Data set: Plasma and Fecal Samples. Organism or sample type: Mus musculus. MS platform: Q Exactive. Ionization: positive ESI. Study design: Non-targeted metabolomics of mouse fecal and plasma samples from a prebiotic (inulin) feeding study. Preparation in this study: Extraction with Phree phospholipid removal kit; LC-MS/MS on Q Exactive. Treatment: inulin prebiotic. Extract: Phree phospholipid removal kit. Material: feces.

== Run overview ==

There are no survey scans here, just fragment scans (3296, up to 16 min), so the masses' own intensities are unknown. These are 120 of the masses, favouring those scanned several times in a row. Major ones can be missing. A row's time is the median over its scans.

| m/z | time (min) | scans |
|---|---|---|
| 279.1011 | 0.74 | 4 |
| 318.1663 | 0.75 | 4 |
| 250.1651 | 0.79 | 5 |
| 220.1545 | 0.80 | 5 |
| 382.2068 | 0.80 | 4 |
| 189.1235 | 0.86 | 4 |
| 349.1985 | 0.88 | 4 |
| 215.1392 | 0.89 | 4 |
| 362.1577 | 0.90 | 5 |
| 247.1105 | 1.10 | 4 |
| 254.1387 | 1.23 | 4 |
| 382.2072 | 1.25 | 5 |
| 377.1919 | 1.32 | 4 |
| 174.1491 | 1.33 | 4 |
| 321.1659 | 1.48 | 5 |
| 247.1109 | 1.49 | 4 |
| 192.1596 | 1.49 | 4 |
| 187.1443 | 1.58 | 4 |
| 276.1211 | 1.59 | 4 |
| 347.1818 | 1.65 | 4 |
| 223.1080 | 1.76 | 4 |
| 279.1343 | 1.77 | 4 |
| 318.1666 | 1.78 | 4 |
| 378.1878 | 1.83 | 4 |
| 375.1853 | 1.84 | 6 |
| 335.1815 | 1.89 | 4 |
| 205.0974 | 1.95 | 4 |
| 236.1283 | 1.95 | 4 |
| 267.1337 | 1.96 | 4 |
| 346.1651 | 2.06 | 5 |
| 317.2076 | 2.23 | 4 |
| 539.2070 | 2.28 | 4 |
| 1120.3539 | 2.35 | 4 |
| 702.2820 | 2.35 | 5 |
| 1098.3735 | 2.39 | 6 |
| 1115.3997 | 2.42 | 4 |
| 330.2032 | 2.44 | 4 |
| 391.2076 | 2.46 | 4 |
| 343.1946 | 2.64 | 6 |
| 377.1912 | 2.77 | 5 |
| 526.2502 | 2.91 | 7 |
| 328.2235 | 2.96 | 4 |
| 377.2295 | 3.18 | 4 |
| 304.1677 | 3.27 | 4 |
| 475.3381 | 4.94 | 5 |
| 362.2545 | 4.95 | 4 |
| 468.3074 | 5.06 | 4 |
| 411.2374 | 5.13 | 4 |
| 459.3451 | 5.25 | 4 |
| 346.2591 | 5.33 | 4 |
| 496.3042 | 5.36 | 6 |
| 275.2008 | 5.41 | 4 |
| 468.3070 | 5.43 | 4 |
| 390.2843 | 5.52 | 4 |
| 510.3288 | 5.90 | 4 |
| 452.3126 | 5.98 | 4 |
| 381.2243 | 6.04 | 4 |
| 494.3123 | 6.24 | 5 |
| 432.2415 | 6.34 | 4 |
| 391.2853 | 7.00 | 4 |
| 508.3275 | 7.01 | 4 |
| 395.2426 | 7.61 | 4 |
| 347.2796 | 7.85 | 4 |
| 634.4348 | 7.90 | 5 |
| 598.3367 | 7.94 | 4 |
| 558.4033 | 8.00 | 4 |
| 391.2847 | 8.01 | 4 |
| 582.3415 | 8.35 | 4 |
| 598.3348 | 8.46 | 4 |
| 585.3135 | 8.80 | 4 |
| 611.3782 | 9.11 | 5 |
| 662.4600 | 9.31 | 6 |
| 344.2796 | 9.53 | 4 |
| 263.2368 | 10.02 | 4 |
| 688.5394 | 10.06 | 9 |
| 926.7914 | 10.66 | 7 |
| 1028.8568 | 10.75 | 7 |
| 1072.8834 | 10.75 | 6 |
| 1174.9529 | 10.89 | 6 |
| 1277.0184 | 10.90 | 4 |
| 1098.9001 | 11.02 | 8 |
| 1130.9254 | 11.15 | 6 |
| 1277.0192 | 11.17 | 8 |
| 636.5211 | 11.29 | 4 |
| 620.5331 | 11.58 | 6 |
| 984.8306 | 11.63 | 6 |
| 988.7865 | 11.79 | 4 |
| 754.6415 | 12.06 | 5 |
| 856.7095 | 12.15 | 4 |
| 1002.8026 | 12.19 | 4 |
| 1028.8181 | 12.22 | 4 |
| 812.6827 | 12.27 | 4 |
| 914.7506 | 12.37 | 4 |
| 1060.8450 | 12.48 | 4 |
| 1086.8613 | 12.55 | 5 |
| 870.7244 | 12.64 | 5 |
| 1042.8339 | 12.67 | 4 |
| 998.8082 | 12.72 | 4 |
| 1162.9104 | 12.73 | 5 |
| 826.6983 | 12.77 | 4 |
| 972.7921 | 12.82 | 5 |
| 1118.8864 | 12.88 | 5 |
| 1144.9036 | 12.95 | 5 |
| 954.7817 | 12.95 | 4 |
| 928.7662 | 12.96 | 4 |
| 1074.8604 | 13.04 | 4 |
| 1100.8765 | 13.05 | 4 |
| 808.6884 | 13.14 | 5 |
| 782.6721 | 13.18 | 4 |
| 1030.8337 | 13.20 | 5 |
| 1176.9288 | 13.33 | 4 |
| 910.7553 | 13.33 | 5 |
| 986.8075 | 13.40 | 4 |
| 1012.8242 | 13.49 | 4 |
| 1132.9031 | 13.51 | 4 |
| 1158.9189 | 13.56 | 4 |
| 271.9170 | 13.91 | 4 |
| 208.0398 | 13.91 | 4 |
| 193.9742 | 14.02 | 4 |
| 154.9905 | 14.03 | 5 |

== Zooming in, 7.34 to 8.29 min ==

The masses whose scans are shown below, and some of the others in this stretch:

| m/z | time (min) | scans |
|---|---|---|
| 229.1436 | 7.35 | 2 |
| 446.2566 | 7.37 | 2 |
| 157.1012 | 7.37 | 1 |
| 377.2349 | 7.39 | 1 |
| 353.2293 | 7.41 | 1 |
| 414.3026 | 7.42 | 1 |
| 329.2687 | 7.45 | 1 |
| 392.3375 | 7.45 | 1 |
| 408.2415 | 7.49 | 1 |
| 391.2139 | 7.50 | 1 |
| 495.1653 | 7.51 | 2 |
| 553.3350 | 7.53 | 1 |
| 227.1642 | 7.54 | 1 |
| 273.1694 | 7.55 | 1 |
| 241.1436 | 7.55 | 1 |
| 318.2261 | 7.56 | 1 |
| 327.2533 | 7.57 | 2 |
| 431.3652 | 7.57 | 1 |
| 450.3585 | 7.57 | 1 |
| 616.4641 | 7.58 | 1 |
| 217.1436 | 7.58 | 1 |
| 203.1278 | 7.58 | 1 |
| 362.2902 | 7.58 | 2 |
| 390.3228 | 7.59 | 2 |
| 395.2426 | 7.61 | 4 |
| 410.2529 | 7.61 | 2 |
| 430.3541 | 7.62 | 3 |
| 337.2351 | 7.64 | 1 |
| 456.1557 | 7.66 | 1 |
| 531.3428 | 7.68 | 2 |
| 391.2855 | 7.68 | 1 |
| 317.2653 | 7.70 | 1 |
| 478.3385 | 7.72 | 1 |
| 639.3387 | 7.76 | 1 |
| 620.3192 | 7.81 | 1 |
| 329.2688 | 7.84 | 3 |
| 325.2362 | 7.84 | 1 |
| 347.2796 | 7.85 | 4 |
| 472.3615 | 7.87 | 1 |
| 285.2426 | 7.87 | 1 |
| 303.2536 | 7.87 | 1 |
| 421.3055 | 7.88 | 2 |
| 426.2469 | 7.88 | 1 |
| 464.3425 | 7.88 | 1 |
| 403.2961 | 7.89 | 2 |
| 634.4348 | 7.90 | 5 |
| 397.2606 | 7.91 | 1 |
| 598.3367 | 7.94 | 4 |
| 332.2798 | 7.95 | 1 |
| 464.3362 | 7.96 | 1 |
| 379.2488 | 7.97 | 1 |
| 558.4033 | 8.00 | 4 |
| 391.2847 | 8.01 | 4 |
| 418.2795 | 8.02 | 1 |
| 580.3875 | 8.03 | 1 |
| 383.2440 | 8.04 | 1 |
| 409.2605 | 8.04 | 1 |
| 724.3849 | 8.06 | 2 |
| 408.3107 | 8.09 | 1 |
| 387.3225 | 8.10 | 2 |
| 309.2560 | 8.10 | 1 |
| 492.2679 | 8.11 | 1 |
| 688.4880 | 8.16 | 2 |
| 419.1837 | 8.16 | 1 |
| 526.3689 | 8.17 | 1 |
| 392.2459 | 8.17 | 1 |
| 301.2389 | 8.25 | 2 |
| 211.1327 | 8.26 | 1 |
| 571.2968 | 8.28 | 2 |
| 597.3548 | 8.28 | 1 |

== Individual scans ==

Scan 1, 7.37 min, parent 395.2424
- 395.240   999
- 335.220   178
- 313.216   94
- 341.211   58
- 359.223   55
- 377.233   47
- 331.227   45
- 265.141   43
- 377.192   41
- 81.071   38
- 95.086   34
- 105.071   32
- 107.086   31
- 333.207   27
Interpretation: Tentative composition C20H36NaO6+. This scan alone may not settle the call.
Peaks:
  81.071: C6H9+
  95.086: C7H11+
  105.071: C8H9+
  107.086: C8H11+
  265.141: C13H22NaO4+
  335.220: C18H32NaO4+
  377.233: C20H34NaO5+
  395.240: C20H36NaO6+ (precursor)

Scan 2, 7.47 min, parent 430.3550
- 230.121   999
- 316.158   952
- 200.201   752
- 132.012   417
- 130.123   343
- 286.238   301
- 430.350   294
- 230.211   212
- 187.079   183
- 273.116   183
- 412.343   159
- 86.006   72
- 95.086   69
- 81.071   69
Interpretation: Tentative composition C24H48NO5+. This scan alone may not settle the call. Much of the strong signal is not assigned to this ion.

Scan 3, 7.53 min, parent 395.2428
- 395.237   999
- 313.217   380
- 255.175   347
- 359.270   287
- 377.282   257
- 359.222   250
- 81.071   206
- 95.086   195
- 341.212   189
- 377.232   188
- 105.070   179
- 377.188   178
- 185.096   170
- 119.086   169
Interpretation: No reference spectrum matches. No confident formula. Neutral losses: H2O to 377.232, 2 H2O to 359.222, 3 H2O to 341.212. Small ions: 119.086 C9H11+, 105.070 C8H9+, 95.086 C7H11+, 81.071 C6H9+.

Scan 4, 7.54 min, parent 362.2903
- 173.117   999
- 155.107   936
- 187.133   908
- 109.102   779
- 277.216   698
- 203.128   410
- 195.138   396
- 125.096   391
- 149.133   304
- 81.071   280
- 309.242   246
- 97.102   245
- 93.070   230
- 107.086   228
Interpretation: Likely formula C19H36O5 ([M+NH4]+, ion C19H40NO5+). Likely class: Fatty Acyls.
Peaks:
  81.071: C6H9+
  93.070: C7H9+
  97.102: C7H13+
  107.086: C8H11+
  109.102: C8H13+
  125.096: C8H13O+
  149.133: C11H17+
  155.107: C9H15O2+
  173.117: C9H17O3+
  187.133: C10H19O3+
  195.138: C12H19O2+
  203.128: C10H19O4+
  277.216: C18H29O2+
  309.242: C19H33O3+

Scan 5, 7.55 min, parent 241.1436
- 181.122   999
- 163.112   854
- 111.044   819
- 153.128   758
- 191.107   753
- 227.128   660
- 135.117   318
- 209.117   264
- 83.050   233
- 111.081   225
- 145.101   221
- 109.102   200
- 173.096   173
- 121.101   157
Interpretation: Likely formula C13H20O4 ([M+H]+, ion C13H21O4+).
Peaks:
  83.050: C5H7O+
  109.102: C8H13+
  111.044: C6H7O2+
  111.081: C7H11O+
  121.101: C9H13+
  135.117: C10H15+
  145.101: C11H13+
  153.128: C10H17O+
  163.112: C11H15O+
  173.096: C12H13O+
  181.122: C11H17O2+
  191.107: C12H15O2+
  209.117: C12H17O3+
  227.128: C12H19O4+
Structure candidates for C13H20O4 [M+H]+, most likely first:
  methyl 7-(3-hydroxy-5-oxocyclopenten-1-yl)heptanoate, COC(=O)CCCCCCC1=CC(O)CC1=O, p=9%
  methyl 7-(2,5-dioxocyclopentyl)heptanoate, COC(=O)CCCCCCC1C(=O)CCC1=O, p=9%
  methyl 7-(2-methyl-5-oxo-2H-furan-4-yl)heptanoate, COC(=O)CCCCCCC1=CC(C)OC1=O, p=4%
  methyl 7-(4-hydroxy-5-oxocyclopenten-1-yl)heptanoate, COC(=O)CCCCCCC1=CCC(O)C1=O, p=4%
  not listed, p=74%

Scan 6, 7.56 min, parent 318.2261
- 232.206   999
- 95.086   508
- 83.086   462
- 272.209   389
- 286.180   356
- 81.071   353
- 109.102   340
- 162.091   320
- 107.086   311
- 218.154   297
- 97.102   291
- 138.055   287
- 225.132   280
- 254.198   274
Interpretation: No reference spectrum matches. Formula candidates: C16H32NO5+ 0.20. Small ions: 109.102 C8H13+, 107.086 C8H11+, 97.102 C7H13+, 95.086 C7H11+, 83.086 C6H11+, 81.071 C6H9+.

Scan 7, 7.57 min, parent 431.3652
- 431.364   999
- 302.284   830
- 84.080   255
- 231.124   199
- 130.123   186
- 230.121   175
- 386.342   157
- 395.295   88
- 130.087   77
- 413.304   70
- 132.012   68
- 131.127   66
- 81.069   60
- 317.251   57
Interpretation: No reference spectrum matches. Formula candidates: C27H47N2O2+ 0.20. Small ions: 130.123 C7H16NO+, 130.087 C6H12NO2+, 84.080 C5H10N+, 81.069 C6H9+. Commonly read as 84.080 (lysine or pipecolate immonium), though other structures fit.

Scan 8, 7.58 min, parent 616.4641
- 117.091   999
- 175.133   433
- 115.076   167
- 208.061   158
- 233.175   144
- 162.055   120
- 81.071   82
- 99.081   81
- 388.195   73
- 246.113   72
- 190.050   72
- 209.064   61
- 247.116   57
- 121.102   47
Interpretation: Likely PPG (10), CC(O)COC(C)COC(C)COC(C)COC(C)COC(C)COC(C)COC(C)COC(C)COC(C)CO or a close isomer (C30H62O11, [M+NH4]+). Likely class: Organooxygen compounds. This scan alone may not settle the call.
Peaks:
  81.071: C6H9+
  99.081: C6H11O+
  115.076: C6H11O2+
  117.091: C6H13O2+
  121.102: C9H13+
  162.055: C9H8NO2+
  175.133: C9H19O3+
  190.050: C10H8NO3+
  208.061: C10H10NO4+
  233.175: C12H25O4+
  246.113: C14H16NO3+
Structure candidates for C30H62O11 [M+NH4]+, most likely first:
  PPG (10), CC(O)COC(C)COC(C)COC(C)COC(C)COC(C)COC(C)COC(C)COC(C)COC(C)CO, p=39%
  CC(O)COC(C)COC(C)COC(C)COC(C)COCC(C)OCC(C)OCC(C)OCC(C)OCC(C)O, p=8%
  not listed, p=53%

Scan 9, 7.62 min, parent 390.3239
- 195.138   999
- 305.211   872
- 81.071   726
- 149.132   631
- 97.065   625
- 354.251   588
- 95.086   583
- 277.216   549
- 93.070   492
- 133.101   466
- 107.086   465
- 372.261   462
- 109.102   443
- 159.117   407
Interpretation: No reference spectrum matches. No confident formula. Small ions: 159.117 C12H15+, 149.132 C11H17+, 133.101 C10H13+, 109.102 C8H13+, 107.086 C8H11+, 97.065 C6H9O+, 95.086 C7H11+, 93.070 C7H9+, 81.071 C6H9+.

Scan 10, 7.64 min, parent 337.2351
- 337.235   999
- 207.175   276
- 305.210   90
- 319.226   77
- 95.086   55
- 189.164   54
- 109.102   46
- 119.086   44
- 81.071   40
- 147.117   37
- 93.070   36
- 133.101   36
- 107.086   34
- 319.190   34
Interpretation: Tentative composition C18H34NaO4+. This ion alone may not settle the call.
Peaks:
  81.071: C6H9+
  93.070: C7H9+
  95.086: C7H11+
  107.086: C8H11+
  109.102: C8H13+
  119.086: C9H11+
  133.101: C10H13+
  147.117: C11H15+
  207.175: C14H23O+
  305.210: C17H30NaO3+
  319.226: C18H32NaO3+
  337.235: C18H34NaO4+ (precursor)

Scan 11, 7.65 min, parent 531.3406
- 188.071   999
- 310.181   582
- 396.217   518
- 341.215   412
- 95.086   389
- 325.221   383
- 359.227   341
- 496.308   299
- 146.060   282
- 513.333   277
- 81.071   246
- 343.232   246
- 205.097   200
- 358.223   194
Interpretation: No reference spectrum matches. No confident formula. Small ions: 95.086 C7H11+, 81.071 C6H9+.

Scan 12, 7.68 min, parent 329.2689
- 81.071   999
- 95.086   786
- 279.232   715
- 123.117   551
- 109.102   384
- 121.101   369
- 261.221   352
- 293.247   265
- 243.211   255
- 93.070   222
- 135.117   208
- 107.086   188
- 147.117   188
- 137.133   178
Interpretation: Tentatively the lipid FA 18:1;O2 methyl ester (C19H36O4, [M+H]+).
Peaks:
  81.071: C6H9+
  93.070: C7H9+
  95.086: C7H11+
  107.086: C8H11+
  109.102: C8H13+
  121.101: C9H13+
  123.117: C9H15+
  135.117: C10H15+
  137.133: C10H17+
  147.117: C11H15+
  243.211: C18H27+
  261.221: C18H29O+
  279.232: C18H31O2+
  293.247: C19H33O2+

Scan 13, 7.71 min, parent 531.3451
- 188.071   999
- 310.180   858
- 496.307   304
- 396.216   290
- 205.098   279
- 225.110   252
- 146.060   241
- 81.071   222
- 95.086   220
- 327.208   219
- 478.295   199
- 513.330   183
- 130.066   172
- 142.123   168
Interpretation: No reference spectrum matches. Formula candidates: C30H47N2O6+ 0.19. Small ions: 142.123 C8H16NO+, 130.066 C9H8N+, 95.086 C7H11+, 81.071 C6H9+. Commonly read as 130.066 (indole methylene), though other structures fit.

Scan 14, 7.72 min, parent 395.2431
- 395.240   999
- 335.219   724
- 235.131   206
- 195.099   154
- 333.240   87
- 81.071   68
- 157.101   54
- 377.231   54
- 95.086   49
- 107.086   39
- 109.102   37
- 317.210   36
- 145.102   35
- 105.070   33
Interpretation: Tentative composition C20H36NaO6+.
Peaks:
  81.071: C6H9+
  95.086: C7H11+
  105.070: C8H9+
  107.086: C8H11+
  109.102: C8H13+
  145.102: C11H13+
  157.101: C12H13+
  195.099: C9H16NaO3+
  235.131: C12H20NaO3+
  333.240: C19H34NaO3+
  335.219: C18H32NaO4+
  377.231: C20H34NaO5+
  395.240: C20H36NaO6+ (precursor)

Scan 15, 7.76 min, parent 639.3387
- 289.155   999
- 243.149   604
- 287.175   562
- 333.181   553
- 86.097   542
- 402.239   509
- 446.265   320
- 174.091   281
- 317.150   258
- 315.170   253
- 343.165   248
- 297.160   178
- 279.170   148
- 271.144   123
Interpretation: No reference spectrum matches. No confident formula. Small ions: 86.097 C5H12N+. Commonly read as 86.097 (leucine or isoleucine immonium), though other structures fit.

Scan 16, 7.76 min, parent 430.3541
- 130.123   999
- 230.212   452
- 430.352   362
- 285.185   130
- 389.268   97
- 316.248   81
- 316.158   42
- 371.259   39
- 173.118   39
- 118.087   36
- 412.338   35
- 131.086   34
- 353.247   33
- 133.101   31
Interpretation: Tentative composition C24H48NO5+. This scan alone may not settle the call.
Peaks:
  130.123: C7H16NO+
  230.212: C13H28NO2+
  316.248: C17H34NO4+
  430.352: C24H48NO5+ (precursor)

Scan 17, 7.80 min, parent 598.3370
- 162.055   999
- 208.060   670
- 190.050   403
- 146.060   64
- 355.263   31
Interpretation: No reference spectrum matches. Formula candidates: C34H48NO8+ 0.78; C27H53NO11P+ 0.14. Assuming C34H48NO8+: assigned ions: 208.060 C10H10NO4+, 190.050 C10H8NO3+, 162.055 C9H8NO2+, 146.060 C9H8NO+.

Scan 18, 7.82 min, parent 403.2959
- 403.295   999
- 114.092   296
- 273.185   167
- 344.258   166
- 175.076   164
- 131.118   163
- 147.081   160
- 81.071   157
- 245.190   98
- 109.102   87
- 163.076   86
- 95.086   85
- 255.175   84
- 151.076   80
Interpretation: Tentative composition C24H39N2O3+. This ion alone may not settle the call.
Peaks:
  81.071: C6H9+
  95.086: C7H11+
  109.102: C8H13+
  114.092: C6H12NO+
  131.118: C6H15N2O+
  147.081: C10H11O+
  151.076: C9H11O2+
  163.076: C10H11O2+
  175.076: C11H11O2+
  245.190: C17H25O+
  255.175: C18H23O+
  273.185: C18H25O2+
  344.258: C22H34NO2+
  403.295: C24H39N2O3+ (precursor)

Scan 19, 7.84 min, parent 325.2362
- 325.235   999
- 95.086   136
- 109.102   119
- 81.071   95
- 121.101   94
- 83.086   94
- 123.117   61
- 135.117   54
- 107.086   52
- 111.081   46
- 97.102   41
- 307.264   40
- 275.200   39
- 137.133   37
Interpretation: Tentative composition C17H34NaO4+.
Peaks:
  81.071: C6H9+
  83.086: C6H11+
  95.086: C7H11+
  97.102: C7H13+
  107.086: C8H11+
  109.102: C8H13+
  111.081: C7H11O+
  121.101: C9H13+
  123.117: C9H15+
  135.117: C10H15+
  137.133: C10H17+
  325.235: C17H34NaO4+ (precursor)

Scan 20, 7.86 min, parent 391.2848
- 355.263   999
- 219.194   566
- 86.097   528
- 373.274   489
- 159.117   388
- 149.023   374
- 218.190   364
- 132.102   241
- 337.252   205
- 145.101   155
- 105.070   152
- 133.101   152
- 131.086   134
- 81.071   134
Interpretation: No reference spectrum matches. No confident formula. Neutral losses: H2O to 373.274, 2 H2O to 355.263. Small ions: 159.117 C12H15+, 145.101 C11H13+, 133.101 C10H13+, 131.086 C10H11+, 105.070 C8H9+, 86.097 C5H12N+, 81.071 C6H9+. Commonly read as 86.097 (leucine or isoleucine immonium), though other structures fit.

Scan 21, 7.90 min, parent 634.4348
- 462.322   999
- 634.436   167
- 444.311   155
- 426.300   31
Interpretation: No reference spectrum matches. Formula candidates: C36H60NO8+ 0.14.

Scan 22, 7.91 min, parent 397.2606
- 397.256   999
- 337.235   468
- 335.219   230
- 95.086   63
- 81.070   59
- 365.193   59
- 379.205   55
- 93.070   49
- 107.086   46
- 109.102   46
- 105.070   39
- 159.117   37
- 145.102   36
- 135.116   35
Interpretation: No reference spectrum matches. No confident formula. Small ions: 159.117 C12H15+, 145.102 C11H13+, 135.116 C10H15+, 109.102 C8H13+, 107.086 C8H11+, 105.070 C8H9+, 95.086 C7H11+, 93.070 C7H9+, 81.070 C6H9+.

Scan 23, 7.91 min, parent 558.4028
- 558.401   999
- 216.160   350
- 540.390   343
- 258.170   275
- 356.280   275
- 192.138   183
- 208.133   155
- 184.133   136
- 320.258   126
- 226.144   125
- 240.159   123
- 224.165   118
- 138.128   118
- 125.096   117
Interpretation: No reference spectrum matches. Formula candidates: C30H56NO8+ 0.63. Top candidate: [M+H]+ of C30H55NO8. Assuming C30H56NO8+: assigned product ions: 540.390 C30H54NO7+, 356.280 C20H38NO4+, 320.258 C20H34NO2+, 258.170 C13H24NO4+, 240.159 C13H22NO3+, 226.144 C12H20NO3+, 224.165 C13H22NO2+, 216.160 C11H22NO3+, 208.133 C12H18NO2+, 192.138 C12H18NO+, 184.133 C10H18NO2+, 138.128 C9H16N+, 125.096 C8H13O+.

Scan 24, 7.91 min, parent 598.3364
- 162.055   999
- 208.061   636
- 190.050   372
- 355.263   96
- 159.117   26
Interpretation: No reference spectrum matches. Formula candidates: C34H48NO8+ 0.57; C27H53NO11P+ 0.24. Assuming C34H48NO8+: peaks explained: 355.263 C24H35O2+, 208.061 C10H10NO4+, 190.050 C10H8NO3+, 162.055 C9H8NO2+.

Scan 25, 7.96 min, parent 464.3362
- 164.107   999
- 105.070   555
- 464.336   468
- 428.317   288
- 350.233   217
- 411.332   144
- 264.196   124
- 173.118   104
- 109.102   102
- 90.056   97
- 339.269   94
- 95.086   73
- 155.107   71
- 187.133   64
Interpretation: [M+H]+ of C27H45NO5; a weak lead is Ala-DCA, CC(NC(=O)CCC(C)C1CCC2C3CCC4CC(O)CCC4(C)C3CC(O)C12C)C(=O)O or something close to it. Likely class: Steroids and steroid derivatives. This scan alone may not settle the call.
Peaks:
  90.056: C3H8NO2+
  95.086: C7H11+
  105.070: C8H9+
  109.102: C8H13+
  155.107: C9H15O2+
  164.107: C10H14NO+
  173.118: C9H17O3+
  187.133: C10H19O3+
  264.196: C16H26NO2+
  339.269: C24H35O+
  350.233: C20H32NO4+
  428.317: C27H42NO3+
  464.336: C27H46NO5+ (precursor)

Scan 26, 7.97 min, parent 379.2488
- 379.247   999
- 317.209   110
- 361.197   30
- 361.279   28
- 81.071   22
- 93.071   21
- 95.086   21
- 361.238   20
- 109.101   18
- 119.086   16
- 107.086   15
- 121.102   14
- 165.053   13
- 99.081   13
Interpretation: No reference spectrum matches. No confident formula. Neutral losses: H2O to 361.238. Small ions: 121.102 C9H13+, 119.086 C9H11+, 109.101 C8H13+, 107.086 C8H11+, 99.081 C6H11O+, 95.086 C7H11+, 93.071 C7H9+, 81.071 C6H9+.

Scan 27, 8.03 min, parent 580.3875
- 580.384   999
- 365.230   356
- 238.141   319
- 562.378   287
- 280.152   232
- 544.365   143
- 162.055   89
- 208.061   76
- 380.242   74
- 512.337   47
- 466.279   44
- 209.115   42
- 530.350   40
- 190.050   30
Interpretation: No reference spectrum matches. No confident formula. Neutral losses: H2O to 562.378.

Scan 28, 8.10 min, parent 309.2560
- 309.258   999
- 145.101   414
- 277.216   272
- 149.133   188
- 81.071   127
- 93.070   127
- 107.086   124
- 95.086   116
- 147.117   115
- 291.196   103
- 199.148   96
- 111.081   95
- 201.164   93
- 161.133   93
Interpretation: Tentative composition C23H33+. May be an in-source fragment.
Peaks:
  81.071: C6H9+
  93.070: C7H9+
  95.086: C7H11+
  107.086: C8H11+
  145.101: C11H13+
  147.117: C11H15+
  149.133: C11H17+
  161.133: C12H17+
  199.148: C15H19+
  201.164: C15H21+
  309.258: C23H33+ (precursor)

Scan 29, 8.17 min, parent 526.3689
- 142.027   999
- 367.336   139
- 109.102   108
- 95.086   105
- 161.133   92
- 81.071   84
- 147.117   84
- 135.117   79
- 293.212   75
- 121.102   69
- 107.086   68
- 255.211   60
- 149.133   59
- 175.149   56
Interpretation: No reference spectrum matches. No confident formula. Small ions: 161.133 C12H17+, 149.133 C11H17+, 147.117 C11H15+, 135.117 C10H15+, 121.102 C9H13+, 109.102 C8H13+, 107.086 C8H11+, 95.086 C7H11+, 81.071 C6H9+.

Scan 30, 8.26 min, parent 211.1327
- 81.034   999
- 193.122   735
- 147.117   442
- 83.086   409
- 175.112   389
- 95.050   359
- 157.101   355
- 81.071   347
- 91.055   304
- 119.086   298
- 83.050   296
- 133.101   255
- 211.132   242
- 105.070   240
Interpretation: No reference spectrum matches. No confident formula. Neutral losses: H2O to 193.122, 2 H2O to 175.112, 3 H2O to 157.101, CH2O2 + H2O to 147.117. Small ions: 147.117 C11H15+, 133.101 C10H13+, 119.086 C9H11+, 105.070 C8H9+, 95.050 C6H7O+, 91.055 C7H7+, 83.086 C6H11+, 83.050 C5H7O+, 81.071 C6H9+, 81.034 C5H5O+. Commonly read as 91.055 (benzyl or tropylium), though other structures fit.

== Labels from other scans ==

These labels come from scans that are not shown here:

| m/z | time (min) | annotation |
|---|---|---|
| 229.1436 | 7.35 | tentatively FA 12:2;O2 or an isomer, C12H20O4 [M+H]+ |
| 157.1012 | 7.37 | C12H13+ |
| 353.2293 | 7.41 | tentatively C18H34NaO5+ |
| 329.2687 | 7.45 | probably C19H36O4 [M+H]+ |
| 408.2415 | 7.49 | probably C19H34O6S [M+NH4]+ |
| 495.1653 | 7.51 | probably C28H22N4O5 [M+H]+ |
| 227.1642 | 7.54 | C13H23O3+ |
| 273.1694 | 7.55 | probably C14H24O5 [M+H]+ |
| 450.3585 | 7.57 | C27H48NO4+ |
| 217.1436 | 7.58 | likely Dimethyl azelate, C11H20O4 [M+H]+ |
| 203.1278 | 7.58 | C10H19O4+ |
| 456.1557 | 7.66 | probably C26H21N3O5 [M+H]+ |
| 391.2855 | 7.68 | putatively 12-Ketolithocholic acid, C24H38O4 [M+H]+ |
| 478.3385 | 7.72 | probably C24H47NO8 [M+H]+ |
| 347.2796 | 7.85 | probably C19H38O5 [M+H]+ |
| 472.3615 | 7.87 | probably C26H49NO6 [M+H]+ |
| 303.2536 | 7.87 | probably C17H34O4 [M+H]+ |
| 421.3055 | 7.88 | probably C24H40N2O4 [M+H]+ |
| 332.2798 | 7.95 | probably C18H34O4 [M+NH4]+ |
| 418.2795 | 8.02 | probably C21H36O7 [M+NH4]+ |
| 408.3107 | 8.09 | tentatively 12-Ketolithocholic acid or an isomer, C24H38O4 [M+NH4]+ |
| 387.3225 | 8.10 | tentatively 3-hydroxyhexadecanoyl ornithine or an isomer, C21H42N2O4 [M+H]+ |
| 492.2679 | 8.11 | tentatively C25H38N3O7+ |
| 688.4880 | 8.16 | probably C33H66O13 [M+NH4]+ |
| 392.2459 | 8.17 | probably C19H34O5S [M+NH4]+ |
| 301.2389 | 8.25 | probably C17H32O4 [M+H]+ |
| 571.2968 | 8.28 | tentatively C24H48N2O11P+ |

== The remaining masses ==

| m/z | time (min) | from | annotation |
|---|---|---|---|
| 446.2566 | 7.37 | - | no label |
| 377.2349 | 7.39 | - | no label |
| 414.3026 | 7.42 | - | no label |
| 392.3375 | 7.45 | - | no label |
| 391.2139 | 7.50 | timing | probably [M+H]+ of the molecule that gives 408.2415 (C19H34O6S) |
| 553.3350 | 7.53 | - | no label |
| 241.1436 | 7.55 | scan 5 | probably C13H20O4 [M+H]+ |
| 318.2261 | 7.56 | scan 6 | no label |
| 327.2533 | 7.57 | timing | probably [M+H-H2O]+ of the molecule that gives 362.2902 (C19H36O5) |
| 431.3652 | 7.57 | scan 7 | no label |
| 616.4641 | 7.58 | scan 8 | likely PPG (10) or an isomer, C30H62O11 [M+NH4]+, usually a lab contaminant |
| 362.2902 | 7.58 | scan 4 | probably C19H36O5 [M+NH4]+ |
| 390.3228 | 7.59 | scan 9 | no label |
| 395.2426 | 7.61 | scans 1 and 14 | tentatively C20H36NaO6+ |
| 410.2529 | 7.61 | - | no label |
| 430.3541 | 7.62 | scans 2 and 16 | tentatively C24H48NO5+ (the spectrum may be mixed) |
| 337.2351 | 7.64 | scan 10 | tentatively C18H34NaO4+ |
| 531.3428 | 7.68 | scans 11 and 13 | no label |
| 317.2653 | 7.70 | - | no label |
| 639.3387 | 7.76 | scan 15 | no label |
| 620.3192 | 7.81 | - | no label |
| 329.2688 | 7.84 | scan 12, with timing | tentatively FA 18:1;O2 methyl ester, C19H36O4 [M+H]+, though it may just be [M+H-H2O]+ of the molecule that gives 347.2796 (C19H38O5) |
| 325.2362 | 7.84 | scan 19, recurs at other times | tentatively C17H34NaO4+ (perhaps background, or a peak's tail) |
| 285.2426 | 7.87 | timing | probably [M+H-H2O]+ of the molecule that gives 303.2536 (C17H34O4) |
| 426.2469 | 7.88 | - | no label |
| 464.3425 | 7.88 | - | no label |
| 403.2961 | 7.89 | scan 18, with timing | probably [M+H-H2O]+ of the molecule that gives 421.3055 (C24H40N2O4) |
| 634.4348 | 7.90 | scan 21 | no label |
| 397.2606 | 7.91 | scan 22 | no label |
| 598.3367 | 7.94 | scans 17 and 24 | no label |
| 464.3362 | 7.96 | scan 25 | tentatively Ala-DCA or an isomer, C27H45NO5 [M+H]+ |
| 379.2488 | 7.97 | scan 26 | no label |
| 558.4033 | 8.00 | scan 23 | no label |
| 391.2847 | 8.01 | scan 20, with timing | probably [M+H]+ of the molecule that gives 408.3107 (tentatively 12-Ketolithocholic acid or an isomer) |
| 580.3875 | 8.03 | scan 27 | no label |
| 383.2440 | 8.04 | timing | probably [M+H-H2O]+ of the molecule that gives 418.2795 (C21H36O7) |
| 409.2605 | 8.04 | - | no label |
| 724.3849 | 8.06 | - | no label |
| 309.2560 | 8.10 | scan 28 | tentatively C23H33+ |
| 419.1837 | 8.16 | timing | probably [M+2Na-H]+ of the molecule that gives 392.2459 (C19H34O5S) |
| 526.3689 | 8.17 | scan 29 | no label |
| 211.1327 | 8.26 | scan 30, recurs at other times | no label (perhaps background, or a peak's tail) |
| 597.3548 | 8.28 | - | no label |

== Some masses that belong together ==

- At 7.49 min, 2 masses probably come from one molecule, C19H34O6S: 408.2415 [M+NH4]+ and 391.2139 [M+H]+.
- At 7.58 min, 2 masses probably come from one molecule, C19H36O5: 362.2902 [M+NH4]+ and 327.2533 [M+H-H2O]+.
- At 7.87 min, 2 masses probably come from one molecule, C17H34O4: 303.2536 [M+H]+ and 285.2426 [M+H-H2O]+.
- At 7.88 min, 2 masses probably come from one molecule, C24H40N2O4: 421.3055 [M+H]+ and 403.2961 [M+H-H2O]+.
- At 8.02 min, 2 masses probably come from one molecule, C21H36O7: 418.2795 [M+NH4]+ and 383.2440 [M+H-H2O]+.
- At 8.09 min, 2 masses probably come from one molecule, tentatively 12-Ketolithocholic acid or an isomer (C24H38O4): 408.3107 [M+NH4]+ and 391.2847 [M+H]+.
- At 8.17 min, 2 masses probably come from one molecule, C19H34O5S: 392.2459 [M+NH4]+ and 419.1837 [M+2Na-H]+.